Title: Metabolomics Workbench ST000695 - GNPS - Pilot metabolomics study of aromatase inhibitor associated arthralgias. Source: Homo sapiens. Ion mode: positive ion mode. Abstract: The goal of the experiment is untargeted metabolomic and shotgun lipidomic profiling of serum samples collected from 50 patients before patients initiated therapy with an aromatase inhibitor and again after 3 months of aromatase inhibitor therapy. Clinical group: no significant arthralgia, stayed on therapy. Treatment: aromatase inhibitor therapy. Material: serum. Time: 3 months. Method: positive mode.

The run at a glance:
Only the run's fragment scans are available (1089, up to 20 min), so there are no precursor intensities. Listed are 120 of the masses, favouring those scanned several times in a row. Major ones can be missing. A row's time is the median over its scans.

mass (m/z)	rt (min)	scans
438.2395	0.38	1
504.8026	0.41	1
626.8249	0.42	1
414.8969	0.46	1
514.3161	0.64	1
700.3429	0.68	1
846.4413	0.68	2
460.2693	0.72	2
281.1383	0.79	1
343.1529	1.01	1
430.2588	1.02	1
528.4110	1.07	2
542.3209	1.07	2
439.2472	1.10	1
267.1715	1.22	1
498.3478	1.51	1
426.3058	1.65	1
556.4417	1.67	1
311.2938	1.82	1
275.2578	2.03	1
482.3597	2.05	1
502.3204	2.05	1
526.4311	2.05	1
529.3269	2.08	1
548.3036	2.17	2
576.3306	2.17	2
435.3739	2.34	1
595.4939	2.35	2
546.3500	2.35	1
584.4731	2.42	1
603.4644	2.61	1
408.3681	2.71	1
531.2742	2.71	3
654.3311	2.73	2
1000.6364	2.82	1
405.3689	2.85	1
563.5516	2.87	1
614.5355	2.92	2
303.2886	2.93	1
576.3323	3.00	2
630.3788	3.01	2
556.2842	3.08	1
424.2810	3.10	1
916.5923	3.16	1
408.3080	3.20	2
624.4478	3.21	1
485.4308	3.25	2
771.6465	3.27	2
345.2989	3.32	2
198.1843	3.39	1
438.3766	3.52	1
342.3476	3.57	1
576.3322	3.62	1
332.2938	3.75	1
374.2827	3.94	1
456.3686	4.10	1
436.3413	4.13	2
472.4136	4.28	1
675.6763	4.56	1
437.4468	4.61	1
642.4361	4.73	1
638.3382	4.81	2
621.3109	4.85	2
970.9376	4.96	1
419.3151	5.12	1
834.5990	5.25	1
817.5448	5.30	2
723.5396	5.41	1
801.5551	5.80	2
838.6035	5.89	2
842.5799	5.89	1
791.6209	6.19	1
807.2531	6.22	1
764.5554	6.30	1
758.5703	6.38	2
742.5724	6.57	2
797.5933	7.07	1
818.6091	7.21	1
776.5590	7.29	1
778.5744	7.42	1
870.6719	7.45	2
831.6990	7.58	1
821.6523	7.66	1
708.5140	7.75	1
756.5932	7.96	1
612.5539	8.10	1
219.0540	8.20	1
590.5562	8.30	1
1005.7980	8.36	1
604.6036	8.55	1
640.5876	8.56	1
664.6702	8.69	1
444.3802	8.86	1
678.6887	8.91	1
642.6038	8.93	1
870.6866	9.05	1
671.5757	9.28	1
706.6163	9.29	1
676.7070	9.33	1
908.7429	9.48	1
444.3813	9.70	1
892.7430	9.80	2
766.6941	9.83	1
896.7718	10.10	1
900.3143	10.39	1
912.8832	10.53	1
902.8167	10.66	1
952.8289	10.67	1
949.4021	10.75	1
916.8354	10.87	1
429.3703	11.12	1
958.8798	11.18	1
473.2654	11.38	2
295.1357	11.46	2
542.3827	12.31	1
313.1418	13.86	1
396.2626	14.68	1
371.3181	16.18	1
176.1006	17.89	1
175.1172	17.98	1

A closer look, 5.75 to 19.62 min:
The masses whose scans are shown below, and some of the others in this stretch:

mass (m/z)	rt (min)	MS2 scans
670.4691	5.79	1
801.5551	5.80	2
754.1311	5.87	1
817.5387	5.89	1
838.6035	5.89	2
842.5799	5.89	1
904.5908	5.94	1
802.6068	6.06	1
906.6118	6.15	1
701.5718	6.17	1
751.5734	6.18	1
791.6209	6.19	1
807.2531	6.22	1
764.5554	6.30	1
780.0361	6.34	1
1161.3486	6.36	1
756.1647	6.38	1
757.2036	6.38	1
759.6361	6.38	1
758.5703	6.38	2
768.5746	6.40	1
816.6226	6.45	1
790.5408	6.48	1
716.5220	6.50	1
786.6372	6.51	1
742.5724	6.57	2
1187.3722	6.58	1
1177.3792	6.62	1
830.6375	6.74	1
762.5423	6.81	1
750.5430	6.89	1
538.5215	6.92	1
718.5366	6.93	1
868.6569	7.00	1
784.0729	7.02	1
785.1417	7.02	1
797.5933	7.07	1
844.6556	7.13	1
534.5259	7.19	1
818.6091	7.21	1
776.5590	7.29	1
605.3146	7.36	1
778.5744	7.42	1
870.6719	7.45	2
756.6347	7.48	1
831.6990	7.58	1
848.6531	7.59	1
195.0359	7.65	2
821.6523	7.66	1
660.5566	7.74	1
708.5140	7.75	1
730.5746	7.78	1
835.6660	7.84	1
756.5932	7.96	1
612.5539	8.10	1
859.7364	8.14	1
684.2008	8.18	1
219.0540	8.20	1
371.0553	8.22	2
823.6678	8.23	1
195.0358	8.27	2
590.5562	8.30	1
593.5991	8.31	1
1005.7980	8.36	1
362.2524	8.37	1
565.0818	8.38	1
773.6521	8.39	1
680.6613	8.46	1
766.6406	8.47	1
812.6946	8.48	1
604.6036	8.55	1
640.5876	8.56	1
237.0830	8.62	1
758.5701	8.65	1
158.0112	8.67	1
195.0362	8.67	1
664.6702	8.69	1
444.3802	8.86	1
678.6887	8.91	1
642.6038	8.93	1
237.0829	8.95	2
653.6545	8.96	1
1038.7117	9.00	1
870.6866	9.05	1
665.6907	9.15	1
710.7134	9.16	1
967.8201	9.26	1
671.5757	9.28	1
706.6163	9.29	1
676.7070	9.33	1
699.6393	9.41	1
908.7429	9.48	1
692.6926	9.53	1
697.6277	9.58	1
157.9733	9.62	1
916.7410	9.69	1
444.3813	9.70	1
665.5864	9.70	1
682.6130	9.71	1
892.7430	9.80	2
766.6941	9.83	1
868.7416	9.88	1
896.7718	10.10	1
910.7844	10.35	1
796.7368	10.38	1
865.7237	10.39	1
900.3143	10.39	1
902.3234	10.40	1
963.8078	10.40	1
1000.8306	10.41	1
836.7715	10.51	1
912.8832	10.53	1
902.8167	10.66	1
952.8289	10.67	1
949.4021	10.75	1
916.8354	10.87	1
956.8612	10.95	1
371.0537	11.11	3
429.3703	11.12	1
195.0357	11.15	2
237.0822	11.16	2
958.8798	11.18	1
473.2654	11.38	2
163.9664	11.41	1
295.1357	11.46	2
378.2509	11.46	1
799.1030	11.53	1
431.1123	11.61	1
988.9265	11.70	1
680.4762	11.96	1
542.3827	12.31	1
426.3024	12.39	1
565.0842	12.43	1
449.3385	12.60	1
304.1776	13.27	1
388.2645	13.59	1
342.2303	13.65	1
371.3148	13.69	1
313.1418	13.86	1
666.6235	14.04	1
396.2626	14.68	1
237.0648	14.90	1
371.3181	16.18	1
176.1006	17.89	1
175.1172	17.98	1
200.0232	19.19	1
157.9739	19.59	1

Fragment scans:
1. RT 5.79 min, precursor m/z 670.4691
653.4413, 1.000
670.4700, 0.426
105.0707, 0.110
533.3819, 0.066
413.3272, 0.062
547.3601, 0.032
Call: Tentatively CCCCCCCCCCCCCCCCCC(=O)OCC(O)C1OC(c2ccc(C)cc2)OC2COC(c3ccc(C)cc3)OC21 or a related isomer (C40H60O7, [M+NH4]+). Estimated probability 0.59.
Annotated peaks:
- 105.0707 C8H9+
- 413.3272 C24H45O5+
- 533.3819 C32H53O6+
- 653.4413 C40H61O7+
- 670.4700 C40H64NO7+ (precursor)

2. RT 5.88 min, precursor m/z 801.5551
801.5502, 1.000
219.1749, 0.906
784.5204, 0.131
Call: [M+NH4]+ of C48H69N3O6; best candidate, uncertain: Irganox 3114, CC(C)(C)c1cc(Cn2c(=O)n(Cc3cc(C(C)(C)C)c(O)c(C(C)(C)C)c3)c(=O)n(Cc3cc(C(C)(C)C)c(O)c(C(C)(C)C)c3)c2=O)cc(C(C)(C)C)c1O. Estimated probability 0.65. Class: Benzene and substituted derivatives.
Ranked candidates for C48H69N3O6 [M+NH4]+:
- 65% Irganox 3114, CC(C)(C)c1cc(Cn2c(=O)n(Cc3cc(C(C)(C)C)c(O)c(C(C)(C)C)c3)c(=O)n(Cc3cc(C(C)(C)C)c(O)c(C(C)(C)C)c3)c2=O)cc(C(C)(C)C)c1O
- 35% none of these
Annotated peaks:
- 219.1749 C15H23O+
- 784.5204 C48H70N3O6+
- 801.5502 C48H73N4O6+ (precursor)

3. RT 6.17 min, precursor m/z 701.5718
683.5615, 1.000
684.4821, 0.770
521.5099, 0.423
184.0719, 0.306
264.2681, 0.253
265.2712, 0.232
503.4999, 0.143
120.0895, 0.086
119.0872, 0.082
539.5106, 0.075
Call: Precursor loses H2O to 683.5615, C6H12O6 to 521.5099. No formula scored well. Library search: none.

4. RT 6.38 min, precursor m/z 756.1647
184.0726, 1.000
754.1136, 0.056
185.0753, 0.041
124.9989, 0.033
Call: Best formula C32H27F2N7O13 as [M+H]+; not identified further.

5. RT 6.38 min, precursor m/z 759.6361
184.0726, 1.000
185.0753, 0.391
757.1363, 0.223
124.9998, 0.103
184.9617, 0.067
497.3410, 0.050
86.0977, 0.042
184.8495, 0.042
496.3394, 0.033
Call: Level 3: SM 38:1;O2 | C43H87N2O6P | [M+H]+.
Annotated peaks:
- 86.0977 C5H12N+
- 124.9998 C2H6O4P+
- 184.0726 C5H15NO4P+

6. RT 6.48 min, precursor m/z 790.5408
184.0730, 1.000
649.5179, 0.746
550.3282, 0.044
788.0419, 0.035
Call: The ion is C45H77NO8P+. Estimated probability 0.98. Class: Glycerophospholipids.
Annotated peaks:
- 184.0730 C5H15NO4P+
- 550.3282 C30H49NO6P+

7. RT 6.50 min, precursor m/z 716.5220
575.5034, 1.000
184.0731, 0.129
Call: The ion is C39H75NO8P+. Estimated probability 0.99. Class: Glycerophospholipids.
Annotated peaks:
- 184.0731 C5H15NO4P+
- 575.5034 C37H67O4+

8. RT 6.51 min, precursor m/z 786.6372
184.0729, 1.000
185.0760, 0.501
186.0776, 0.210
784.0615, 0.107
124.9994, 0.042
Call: Precursor ion composition C45H89NO7P+; no structure assigned.
Annotated peaks:
- 124.9994 C2H6O4P+
- 184.0729 C5H15NO4P+

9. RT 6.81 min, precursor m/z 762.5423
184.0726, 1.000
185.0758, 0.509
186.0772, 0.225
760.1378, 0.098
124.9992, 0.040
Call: Level 3: PC O-36:7 | C44H76NO7P | [M+H]+.
Annotated peaks:
- 184.0726 C5H15NO4P+

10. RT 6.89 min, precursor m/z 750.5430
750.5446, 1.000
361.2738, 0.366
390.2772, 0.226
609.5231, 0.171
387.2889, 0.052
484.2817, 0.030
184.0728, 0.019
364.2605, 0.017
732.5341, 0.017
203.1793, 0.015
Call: The ion is C43H77NO7P+. Estimated probability 0.99. Class: Glycerophospholipids.
Annotated peaks:
- 184.0728 C5H15NO4P+
- 203.1793 C15H23+
- 361.2738 C23H37O3+
- 364.2605 C18H39NO4P+
- 387.2889 C25H39O3+
- 484.2817 C25H43NO6P+
- 732.5341 C43H75NO6P+
- 750.5446 C43H77NO7P+ (precursor)

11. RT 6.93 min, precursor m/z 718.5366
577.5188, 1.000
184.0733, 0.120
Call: The ion is C39H77NO8P+. Estimated probability 0.99. Class: Glycerophospholipids.
Annotated peaks:
- 184.0733 C5H15NO4P+
- 577.5188 C37H69O4+

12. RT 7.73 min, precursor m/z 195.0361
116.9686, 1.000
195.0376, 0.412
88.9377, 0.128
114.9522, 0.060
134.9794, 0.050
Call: Likely inorganic or metal-containing ion. Estimated probability 0.80.

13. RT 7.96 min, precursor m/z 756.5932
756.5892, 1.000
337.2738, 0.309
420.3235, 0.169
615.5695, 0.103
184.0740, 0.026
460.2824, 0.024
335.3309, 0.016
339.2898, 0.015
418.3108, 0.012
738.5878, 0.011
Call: The ion is C43H83NO7P+. Estimated probability 1.00. Class: Glycerophospholipids.
Annotated peaks:
- 184.0740 C5H15NO4P+
- 335.3309 C23H43O+
- 337.2738 C21H37O3+
- 339.2898 C21H39O3+
- 418.3108 C22H45NO4P+
- 420.3235 C22H47NO4P+
- 460.2824 C23H43NO6P+
- 615.5695 C41H75O3+
- 756.5892 C43H83NO7P+ (precursor)

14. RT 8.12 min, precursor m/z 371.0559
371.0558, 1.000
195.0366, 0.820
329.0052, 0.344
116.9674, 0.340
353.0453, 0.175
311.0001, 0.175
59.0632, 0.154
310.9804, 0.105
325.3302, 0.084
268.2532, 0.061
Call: Likely metal adduct ion. This scan alone may not settle the call. Estimated probability 0.73.

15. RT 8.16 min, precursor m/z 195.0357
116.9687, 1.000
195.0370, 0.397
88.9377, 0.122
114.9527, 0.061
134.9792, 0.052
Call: Likely inorganic or metal-containing ion. Estimated probability 0.80.

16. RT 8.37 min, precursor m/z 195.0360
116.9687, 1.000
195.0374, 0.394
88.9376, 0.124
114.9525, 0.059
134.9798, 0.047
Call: Likely inorganic or metal-containing ion. Estimated probability 0.80.

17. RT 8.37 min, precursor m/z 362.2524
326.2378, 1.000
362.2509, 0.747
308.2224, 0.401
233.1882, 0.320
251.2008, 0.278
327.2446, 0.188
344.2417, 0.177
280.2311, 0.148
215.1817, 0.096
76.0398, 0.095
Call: Precursor loses H2O to 344.2417, 3 H2O to 308.2224. By mass alone: 76.0398 C2H6NO2+. No formula scored well. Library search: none.

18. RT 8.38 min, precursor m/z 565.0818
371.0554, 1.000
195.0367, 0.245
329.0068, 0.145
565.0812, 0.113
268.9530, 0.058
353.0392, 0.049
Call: Formula candidates: C27H22N2O8PS+, score 0.23. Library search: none.

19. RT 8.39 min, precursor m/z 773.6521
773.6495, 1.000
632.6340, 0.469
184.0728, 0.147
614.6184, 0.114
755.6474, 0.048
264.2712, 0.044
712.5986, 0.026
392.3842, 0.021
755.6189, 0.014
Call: The ion is C44H90N2O6P+. Estimated probability 1.00. Class: Organic phosphoric acids and derivatives.
Annotated peaks:
- 184.0728 C5H15NO4P+
- 632.6340 C42H82NO2+
- 712.5986 C42H83NO5P+
- 755.6474 C44H88N2O5P+
- 773.6495 C44H90N2O6P+ (precursor)

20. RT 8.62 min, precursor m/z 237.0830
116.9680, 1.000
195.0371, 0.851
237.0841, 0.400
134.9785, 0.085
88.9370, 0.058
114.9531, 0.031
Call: Likely inorganic or metal-containing ion. Estimated probability 0.93.

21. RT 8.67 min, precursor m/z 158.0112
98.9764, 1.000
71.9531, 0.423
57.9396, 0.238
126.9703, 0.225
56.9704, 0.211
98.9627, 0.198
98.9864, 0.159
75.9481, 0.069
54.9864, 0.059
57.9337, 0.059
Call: Likely inorganic or metal-containing ion. Estimated probability 0.80.

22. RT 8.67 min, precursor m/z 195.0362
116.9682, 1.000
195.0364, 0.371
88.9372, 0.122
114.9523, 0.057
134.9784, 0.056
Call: Likely inorganic or metal-containing ion. Estimated probability 0.80.

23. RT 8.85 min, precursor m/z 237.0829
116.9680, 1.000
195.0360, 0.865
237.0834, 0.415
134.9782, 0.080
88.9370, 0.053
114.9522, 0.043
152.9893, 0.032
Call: Likely inorganic or metal-containing ion. Estimated probability 0.93.

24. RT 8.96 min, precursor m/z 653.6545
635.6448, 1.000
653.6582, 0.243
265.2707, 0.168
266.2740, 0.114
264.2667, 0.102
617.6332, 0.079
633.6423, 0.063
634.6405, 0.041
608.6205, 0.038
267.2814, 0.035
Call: Precursor loses H2O to 635.6448. Formula candidates: C41H85N2O3+, score 0.83; C46H85O+, score 0.16. If right, neutral C41H84N2O3, [M+H]+. If C41H85N2O3+: assigned product ions: 635.6448 C41H83N2O2+, 617.6332 C41H81N2O+, 264.2667 C18H34N+. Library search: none. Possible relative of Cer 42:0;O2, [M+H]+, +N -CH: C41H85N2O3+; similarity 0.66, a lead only.

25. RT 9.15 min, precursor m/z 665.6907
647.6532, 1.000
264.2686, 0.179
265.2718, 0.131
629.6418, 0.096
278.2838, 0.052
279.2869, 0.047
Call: Formula candidates: C43H89N2O2+, score 0.27. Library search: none.

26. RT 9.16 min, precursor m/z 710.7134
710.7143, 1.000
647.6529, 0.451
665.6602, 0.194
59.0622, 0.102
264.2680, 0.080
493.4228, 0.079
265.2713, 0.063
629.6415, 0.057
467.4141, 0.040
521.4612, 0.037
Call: Formula candidates: C49H92NO+, score 0.14. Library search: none.

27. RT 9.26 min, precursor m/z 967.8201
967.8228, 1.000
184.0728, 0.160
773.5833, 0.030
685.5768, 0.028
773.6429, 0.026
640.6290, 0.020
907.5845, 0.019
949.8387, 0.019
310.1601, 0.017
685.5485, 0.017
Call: Ion formula probably C57H112N2O7P+.
Annotated peaks:
- 184.0728 C5H15NO4P+
- 685.5485 C40H78O6P+
- 773.6429 C45H90O7P+
- 967.8228 C57H112N2O7P+ (precursor)

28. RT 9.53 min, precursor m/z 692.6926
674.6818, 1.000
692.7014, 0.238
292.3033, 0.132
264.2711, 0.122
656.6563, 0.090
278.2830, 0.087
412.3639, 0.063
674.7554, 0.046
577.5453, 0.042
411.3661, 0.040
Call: C45H90NO3+; most likely C45H89NO3 as [M+H]+. No structure assigned. Estimated probability 0.96. Class: Sphingolipids.
Annotated peaks:
- 264.2711 C18H34N+
- 278.2830 C19H36N+
- 674.6818 C45H88NO2+

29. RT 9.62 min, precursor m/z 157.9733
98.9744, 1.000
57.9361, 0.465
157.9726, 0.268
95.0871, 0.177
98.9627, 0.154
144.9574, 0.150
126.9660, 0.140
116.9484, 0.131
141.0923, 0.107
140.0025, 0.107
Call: Likely inorganic or metal-containing ion. Estimated probability 0.80.

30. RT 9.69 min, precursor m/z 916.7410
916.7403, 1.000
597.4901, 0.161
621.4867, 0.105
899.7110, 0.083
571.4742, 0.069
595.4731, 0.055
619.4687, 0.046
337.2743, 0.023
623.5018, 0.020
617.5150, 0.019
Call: Level 3: TG 56:10 | C59H94O6 | [M+NH4]+. Sum composition; the individual chains are not resolved.
Annotated peaks:
- 337.2743 C21H37O3+
- 571.4742 C37H63O4+
- 595.4731 C39H63O4+
- 597.4901 C39H65O4+
- 617.5150 C39H69O5+
- 619.4687 C41H63O4+
- 621.4867 C41H65O4+
- 623.5018 C41H67O4+
- 899.7110 C59H95O6+
- 916.7403 C59H98NO6+ (precursor)

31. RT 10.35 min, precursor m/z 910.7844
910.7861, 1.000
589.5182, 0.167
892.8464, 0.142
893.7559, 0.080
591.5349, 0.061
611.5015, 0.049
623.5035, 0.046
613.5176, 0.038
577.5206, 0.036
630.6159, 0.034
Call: The ion is C58H104NO6+. Estimated probability 0.99. Class: Glycerolipids.
Annotated peaks:
- 577.5206 C37H69O4+
- 589.5182 C38H69O4+
- 591.5349 C38H71O4+
- 611.5015 C40H67O4+
- 613.5176 C40H69O4+
- 623.5035 C41H67O4+
- 630.6159 C42H80NO2+
- 893.7559 C58H101O6+
- 910.7861 C58H104NO6+ (precursor)

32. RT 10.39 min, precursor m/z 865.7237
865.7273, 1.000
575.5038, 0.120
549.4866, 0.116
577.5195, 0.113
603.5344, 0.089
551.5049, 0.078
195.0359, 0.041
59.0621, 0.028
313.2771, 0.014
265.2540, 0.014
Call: Ion formula probably C54H98NaO6+.
Annotated peaks:
- 265.2540 C18H33O+
- 865.7273 C54H98NaO6+ (precursor)

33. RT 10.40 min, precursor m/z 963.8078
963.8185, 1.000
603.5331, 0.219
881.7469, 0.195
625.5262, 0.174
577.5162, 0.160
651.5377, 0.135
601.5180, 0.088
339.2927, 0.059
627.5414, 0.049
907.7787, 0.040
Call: Ion formula probably C61H107N2O6+. This ion alone may not settle the call. Estimated probability 0.64.
Annotated peaks:
- 651.5377 C43H71O4+
- 881.7469 C59H97N2O3+
- 907.7787 C59H103O6+
- 963.8185 C61H107N2O6+ (precursor)

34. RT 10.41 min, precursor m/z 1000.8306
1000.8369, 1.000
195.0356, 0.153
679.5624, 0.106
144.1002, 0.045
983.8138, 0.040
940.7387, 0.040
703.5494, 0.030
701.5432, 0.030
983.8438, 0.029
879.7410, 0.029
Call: Ion formula probably C65H110NO6+. Estimated probability 0.80. Class: Glycerolipids.
Annotated peaks:
- 679.5624 C45H75O4+
- 879.7410 C57H99O6+
- 983.8138 C65H107O6+
- 1000.8369 C65H110NO6+ (precursor)

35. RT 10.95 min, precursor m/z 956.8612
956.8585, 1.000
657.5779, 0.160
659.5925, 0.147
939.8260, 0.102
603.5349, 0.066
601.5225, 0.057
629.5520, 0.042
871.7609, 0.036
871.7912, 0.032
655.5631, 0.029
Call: The ion is C61H114NO6+. Estimated probability 1.00. Class: Glycerolipids.
Annotated peaks:
- 601.5225 C39H69O4+
- 603.5349 C39H71O4+
- 629.5520 C41H73O4+
- 655.5631 C43H75O4+
- 657.5779 C43H77O4+
- 659.5925 C43H79O4+
- 871.7912 C60H103O3+
- 956.8585 C61H114NO6+ (precursor)

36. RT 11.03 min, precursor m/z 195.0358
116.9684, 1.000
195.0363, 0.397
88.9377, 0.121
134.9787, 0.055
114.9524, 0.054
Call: Likely inorganic or metal-containing ion. Estimated probability 0.80.

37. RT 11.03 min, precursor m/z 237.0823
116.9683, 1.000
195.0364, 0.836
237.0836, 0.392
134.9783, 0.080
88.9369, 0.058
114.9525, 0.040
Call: Likely inorganic or metal-containing ion. Estimated probability 0.93.

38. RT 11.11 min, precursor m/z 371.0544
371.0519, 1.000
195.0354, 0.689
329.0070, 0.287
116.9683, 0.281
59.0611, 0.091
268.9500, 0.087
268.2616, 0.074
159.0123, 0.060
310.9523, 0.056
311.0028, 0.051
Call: Likely metal adduct ion. This scan alone may not settle the call. Estimated probability 0.76.

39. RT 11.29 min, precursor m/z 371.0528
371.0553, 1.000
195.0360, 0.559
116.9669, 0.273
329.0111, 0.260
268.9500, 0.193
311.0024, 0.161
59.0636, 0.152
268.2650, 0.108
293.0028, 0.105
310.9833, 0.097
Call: Likely metal adduct ion. This scan alone may not settle the call. Estimated probability 0.75.

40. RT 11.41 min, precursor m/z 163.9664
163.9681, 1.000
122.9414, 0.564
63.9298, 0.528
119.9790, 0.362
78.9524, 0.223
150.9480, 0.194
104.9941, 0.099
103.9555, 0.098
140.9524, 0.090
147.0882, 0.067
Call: Likely inorganic or metal-containing ion. Estimated probability 0.80.

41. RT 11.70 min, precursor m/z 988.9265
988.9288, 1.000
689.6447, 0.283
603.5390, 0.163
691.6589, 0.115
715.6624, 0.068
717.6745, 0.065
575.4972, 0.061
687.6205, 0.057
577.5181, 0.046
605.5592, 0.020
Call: The ion is C63H122NO6+. Estimated probability 1.00. Class: Glycerolipids.
Annotated peaks:
- 577.5181 C37H69O4+
- 603.5390 C39H71O4+
- 689.6447 C45H85O4+
- 691.6589 C45H87O4+
- 715.6624 C47H87O4+
- 717.6745 C47H89O4+
- 988.9288 C63H122NO6+ (precursor)

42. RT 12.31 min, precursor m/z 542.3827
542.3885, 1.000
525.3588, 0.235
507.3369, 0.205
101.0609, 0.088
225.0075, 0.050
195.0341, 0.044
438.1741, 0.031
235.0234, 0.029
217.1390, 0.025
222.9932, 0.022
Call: Precursor loses NH3 to 525.3588. By mass alone: 101.0609 C5H9O2+. No formula scored well. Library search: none.

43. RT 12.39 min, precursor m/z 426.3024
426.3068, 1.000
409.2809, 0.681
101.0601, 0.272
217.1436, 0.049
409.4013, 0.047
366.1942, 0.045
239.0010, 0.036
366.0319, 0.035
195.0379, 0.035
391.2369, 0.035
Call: Ion formula probably C20H44NO8+. Estimated probability 0.57.
Ranked candidates for C20H40O8 [M+NH4]+:
- 11% CC(=O)OCC(C)OCC(C)OCC(C)OCC(C)OCC(C)OCC(C)O (in silico)
- 89% none of these
Annotated peaks:
- 101.0601 C5H9O2+
- 217.1436 C11H21O4+
- 409.2809 C20H41O8+
- 426.3068 C20H44NO8+ (precursor)

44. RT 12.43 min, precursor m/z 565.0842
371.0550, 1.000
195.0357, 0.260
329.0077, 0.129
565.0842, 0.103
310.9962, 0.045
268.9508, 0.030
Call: Formula candidates: C27H22N2O8PS+, score 0.10. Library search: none.

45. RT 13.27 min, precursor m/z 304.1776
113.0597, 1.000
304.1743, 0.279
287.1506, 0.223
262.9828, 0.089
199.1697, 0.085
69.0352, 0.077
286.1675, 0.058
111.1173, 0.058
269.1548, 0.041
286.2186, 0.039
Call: [M+NH4]+ of C14H22O6; best candidate, uncertain: C=C(C)C(=O)OCCOCCOCCOC(=O)C(=C)C. Estimated probability 0.66. Class: Carboxylic acids and derivatives.
Ranked candidates for C14H22O6 [M+NH4]+:
- 66% C=C(C)C(=O)OCCOCCOCCOC(=O)C(=C)C
- 34% none of these
Annotated peaks:
- 111.1173 C8H15+
- 113.0597 C6H9O2+
- 199.1697 C12H23O2+
- 286.1675 C14H24NO5+
- 287.1506 C14H23O6+
- 304.1743 C14H26NO6+ (precursor)

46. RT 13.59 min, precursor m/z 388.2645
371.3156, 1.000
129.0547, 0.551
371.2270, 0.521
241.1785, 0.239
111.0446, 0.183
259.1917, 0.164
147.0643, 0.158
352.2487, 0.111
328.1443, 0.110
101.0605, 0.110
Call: By mass alone: 101.0605 C5H9O2+. No formula scored well. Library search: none.

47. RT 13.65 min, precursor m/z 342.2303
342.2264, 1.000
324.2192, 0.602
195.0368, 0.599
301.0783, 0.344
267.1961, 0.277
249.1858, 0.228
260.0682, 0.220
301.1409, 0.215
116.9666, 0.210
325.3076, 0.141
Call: Precursor loses H2O to 324.2192. No formula scored well. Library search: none.

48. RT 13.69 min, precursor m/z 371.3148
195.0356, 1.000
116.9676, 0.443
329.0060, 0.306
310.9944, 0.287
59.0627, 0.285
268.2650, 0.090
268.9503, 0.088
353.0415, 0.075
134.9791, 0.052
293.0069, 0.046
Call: Ion formula probably C22H43O4+. This spectrum alone may not be enough to confirm it. Some main peaks are unassigned, so the spectrum may be mixed.

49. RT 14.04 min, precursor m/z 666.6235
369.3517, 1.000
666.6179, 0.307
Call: The ion is C45H80NO2+. Estimated probability 1.00. Class: Steroids and steroid derivatives.
Annotated peaks:
- 369.3517 C27H45+
- 666.6179 C45H80NO2+ (precursor)

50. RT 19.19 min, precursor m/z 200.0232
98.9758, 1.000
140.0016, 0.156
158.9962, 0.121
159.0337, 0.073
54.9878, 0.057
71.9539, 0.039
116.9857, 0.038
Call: Likely calcium adduct ion: CaC6H10NO4+. Estimated probability 0.80.

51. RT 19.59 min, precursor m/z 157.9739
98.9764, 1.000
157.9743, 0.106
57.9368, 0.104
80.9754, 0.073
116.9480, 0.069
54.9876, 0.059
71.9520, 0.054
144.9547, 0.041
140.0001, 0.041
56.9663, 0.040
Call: Likely inorganic or metal-containing ion. Estimated probability 0.80.

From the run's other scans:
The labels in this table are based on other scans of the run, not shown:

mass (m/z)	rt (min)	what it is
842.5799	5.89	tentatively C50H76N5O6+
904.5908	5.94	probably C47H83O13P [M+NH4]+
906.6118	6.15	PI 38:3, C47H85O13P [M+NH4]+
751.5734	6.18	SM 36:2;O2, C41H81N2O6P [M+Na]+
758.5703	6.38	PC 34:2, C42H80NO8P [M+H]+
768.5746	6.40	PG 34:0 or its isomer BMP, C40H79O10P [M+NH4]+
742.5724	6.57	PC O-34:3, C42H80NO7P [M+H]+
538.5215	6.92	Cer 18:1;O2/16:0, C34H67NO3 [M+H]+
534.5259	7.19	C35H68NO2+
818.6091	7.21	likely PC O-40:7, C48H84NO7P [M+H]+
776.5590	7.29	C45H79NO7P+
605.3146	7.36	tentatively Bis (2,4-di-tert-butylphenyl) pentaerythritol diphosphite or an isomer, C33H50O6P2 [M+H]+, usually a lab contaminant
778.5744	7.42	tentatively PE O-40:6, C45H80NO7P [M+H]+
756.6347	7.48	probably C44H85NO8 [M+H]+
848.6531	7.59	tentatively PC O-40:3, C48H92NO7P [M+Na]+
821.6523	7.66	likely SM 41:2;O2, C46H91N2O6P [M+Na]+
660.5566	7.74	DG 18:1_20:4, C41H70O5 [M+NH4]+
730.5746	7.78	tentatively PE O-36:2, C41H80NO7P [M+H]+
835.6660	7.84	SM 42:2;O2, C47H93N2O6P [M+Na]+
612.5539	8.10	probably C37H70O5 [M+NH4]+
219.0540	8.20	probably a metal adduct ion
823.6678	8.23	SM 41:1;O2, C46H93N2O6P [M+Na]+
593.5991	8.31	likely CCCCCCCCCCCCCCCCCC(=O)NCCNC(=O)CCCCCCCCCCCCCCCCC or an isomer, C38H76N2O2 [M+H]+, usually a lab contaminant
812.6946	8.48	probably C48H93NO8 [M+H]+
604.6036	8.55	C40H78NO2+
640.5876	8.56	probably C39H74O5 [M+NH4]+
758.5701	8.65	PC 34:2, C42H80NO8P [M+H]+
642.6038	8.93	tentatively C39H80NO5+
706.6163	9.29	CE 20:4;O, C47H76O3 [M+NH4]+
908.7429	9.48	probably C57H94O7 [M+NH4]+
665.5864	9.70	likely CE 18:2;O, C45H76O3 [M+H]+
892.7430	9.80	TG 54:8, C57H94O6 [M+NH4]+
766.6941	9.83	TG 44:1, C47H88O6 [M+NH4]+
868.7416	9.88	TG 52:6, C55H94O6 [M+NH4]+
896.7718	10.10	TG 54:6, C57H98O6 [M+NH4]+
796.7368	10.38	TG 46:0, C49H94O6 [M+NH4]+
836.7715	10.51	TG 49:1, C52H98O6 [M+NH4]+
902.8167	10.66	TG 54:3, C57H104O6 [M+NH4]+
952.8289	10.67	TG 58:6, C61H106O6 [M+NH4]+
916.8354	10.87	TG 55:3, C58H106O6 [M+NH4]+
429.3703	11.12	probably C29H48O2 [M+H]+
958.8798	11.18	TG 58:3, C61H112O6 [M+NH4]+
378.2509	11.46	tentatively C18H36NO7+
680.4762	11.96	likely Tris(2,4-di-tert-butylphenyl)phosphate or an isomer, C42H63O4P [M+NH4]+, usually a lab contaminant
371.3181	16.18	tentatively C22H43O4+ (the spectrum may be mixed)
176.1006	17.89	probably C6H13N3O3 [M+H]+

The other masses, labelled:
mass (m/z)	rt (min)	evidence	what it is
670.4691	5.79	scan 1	tentatively CCCCCCCCCCCCCCCCCC(=O)OCC(O)C1OC(c2ccc(C)cc2)OC2COC(c3ccc(C)cc3)OC21 or an isomer, C40H60O7 [M+NH4]+, usually a lab contaminant
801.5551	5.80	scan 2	tentatively Irganox 3114, C48H69N3O6 [M+NH4]+, usually a lab contaminant
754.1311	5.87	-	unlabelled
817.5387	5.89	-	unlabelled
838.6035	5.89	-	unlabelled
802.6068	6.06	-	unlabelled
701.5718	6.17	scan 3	unlabelled
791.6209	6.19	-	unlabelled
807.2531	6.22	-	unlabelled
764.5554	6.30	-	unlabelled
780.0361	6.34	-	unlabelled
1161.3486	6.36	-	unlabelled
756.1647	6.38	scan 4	probably C32H27F2N7O13 [M+H]+
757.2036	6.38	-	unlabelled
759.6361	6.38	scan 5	SM 38:1;O2, C43H87N2O6P [M+H]+
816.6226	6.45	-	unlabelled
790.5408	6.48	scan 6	C45H77NO8P+
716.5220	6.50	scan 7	C39H75NO8P+
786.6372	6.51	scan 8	C45H89NO7P+
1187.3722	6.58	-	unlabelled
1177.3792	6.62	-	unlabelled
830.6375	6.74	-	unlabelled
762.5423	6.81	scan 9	PC O-36:7, C44H76NO7P [M+H]+
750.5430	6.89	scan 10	C43H77NO7P+
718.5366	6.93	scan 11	C39H77NO8P+
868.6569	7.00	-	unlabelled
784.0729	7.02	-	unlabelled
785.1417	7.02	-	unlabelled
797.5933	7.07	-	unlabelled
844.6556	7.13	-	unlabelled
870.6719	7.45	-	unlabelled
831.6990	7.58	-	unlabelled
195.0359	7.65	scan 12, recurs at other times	probably an inorganic or metal-containing ion (perhaps background, or a peak's tail)
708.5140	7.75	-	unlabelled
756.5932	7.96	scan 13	C43H83NO7P+
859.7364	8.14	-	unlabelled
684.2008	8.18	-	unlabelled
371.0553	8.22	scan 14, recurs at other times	probably a metal adduct ion (perhaps background, or a peak's tail)
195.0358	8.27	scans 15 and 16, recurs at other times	probably an inorganic or metal-containing ion (perhaps background, or a peak's tail)
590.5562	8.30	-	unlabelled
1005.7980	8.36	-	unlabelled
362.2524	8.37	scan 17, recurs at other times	unlabelled (perhaps background, or a peak's tail)
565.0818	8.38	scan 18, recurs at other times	unlabelled (perhaps background, or a peak's tail)
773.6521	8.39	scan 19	C44H90N2O6P+
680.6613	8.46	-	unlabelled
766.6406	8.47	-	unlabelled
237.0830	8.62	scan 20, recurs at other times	probably an inorganic or metal-containing ion (perhaps background, or a peak's tail)
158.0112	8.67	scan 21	probably an inorganic or metal-containing ion
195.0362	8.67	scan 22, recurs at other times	probably an inorganic or metal-containing ion (perhaps background, or a peak's tail)
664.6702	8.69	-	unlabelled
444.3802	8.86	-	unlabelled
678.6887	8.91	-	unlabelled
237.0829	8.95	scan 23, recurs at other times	probably an inorganic or metal-containing ion (perhaps background, or a peak's tail)
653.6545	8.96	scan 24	unlabelled
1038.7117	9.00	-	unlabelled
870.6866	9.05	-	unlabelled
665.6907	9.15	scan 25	unlabelled
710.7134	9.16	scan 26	unlabelled
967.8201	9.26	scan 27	tentatively C57H112N2O7P+
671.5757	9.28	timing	probably [M+H-H2O]+ of the molecule that gives 706.6163 (CE 20:4;O)
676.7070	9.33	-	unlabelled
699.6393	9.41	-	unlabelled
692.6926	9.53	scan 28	probably C45H89NO3 [M+H]+
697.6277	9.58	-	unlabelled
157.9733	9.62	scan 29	probably an inorganic or metal-containing ion
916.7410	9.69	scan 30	TG 56:10, C59H94O6 [M+NH4]+
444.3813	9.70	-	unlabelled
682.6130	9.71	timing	probably [M+NH4]+ of the molecule that gives 665.5864 (likely CE 18:2;O)
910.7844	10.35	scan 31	C58H104NO6+
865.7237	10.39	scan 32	tentatively C54H98NaO6+
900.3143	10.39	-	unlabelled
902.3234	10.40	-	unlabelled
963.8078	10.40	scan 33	tentatively C61H107N2O6+
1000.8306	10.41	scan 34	tentatively C65H110NO6+
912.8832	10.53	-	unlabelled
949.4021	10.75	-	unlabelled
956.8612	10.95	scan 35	C61H114NO6+
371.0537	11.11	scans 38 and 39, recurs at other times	probably a metal adduct ion (perhaps background, or a peak's tail)
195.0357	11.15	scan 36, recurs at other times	probably an inorganic or metal-containing ion (perhaps background, or a peak's tail)
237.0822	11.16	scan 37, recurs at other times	probably an inorganic or metal-containing ion (perhaps background, or a peak's tail)
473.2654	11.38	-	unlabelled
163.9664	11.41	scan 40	probably an inorganic or metal-containing ion
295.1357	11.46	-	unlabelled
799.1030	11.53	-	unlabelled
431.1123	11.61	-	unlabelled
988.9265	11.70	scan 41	C63H122NO6+
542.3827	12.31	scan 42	unlabelled
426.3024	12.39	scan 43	tentatively C20H44NO8+
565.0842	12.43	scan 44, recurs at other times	unlabelled (perhaps background, or a peak's tail)
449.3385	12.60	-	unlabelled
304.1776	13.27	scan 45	tentatively C=C(C)C(=O)OCCOCCOCCOC(=O)C(=C)C, C14H22O6 [M+NH4]+, usually a lab contaminant
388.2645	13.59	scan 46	unlabelled
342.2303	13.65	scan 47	unlabelled
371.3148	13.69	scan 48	tentatively C22H43O4+ (the spectrum may be mixed)
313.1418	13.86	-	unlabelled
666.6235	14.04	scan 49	C45H80NO2+
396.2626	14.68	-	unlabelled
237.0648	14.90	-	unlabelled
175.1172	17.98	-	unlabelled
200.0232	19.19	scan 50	probably a calcium adduct ion
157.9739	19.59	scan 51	probably an inorganic or metal-containing ion

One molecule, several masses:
- At 9.29 min, 2 masses probably come from one molecule, CE 20:4;O (C47H76O3): 706.6163 [M+NH4]+ and 671.5757 [M+H-H2O]+.
- At 9.70 min, 2 masses probably come from one molecule, likely CE 18:2;O (C45H76O3): 665.5864 [M+H]+ and 682.6130 [M+NH4]+.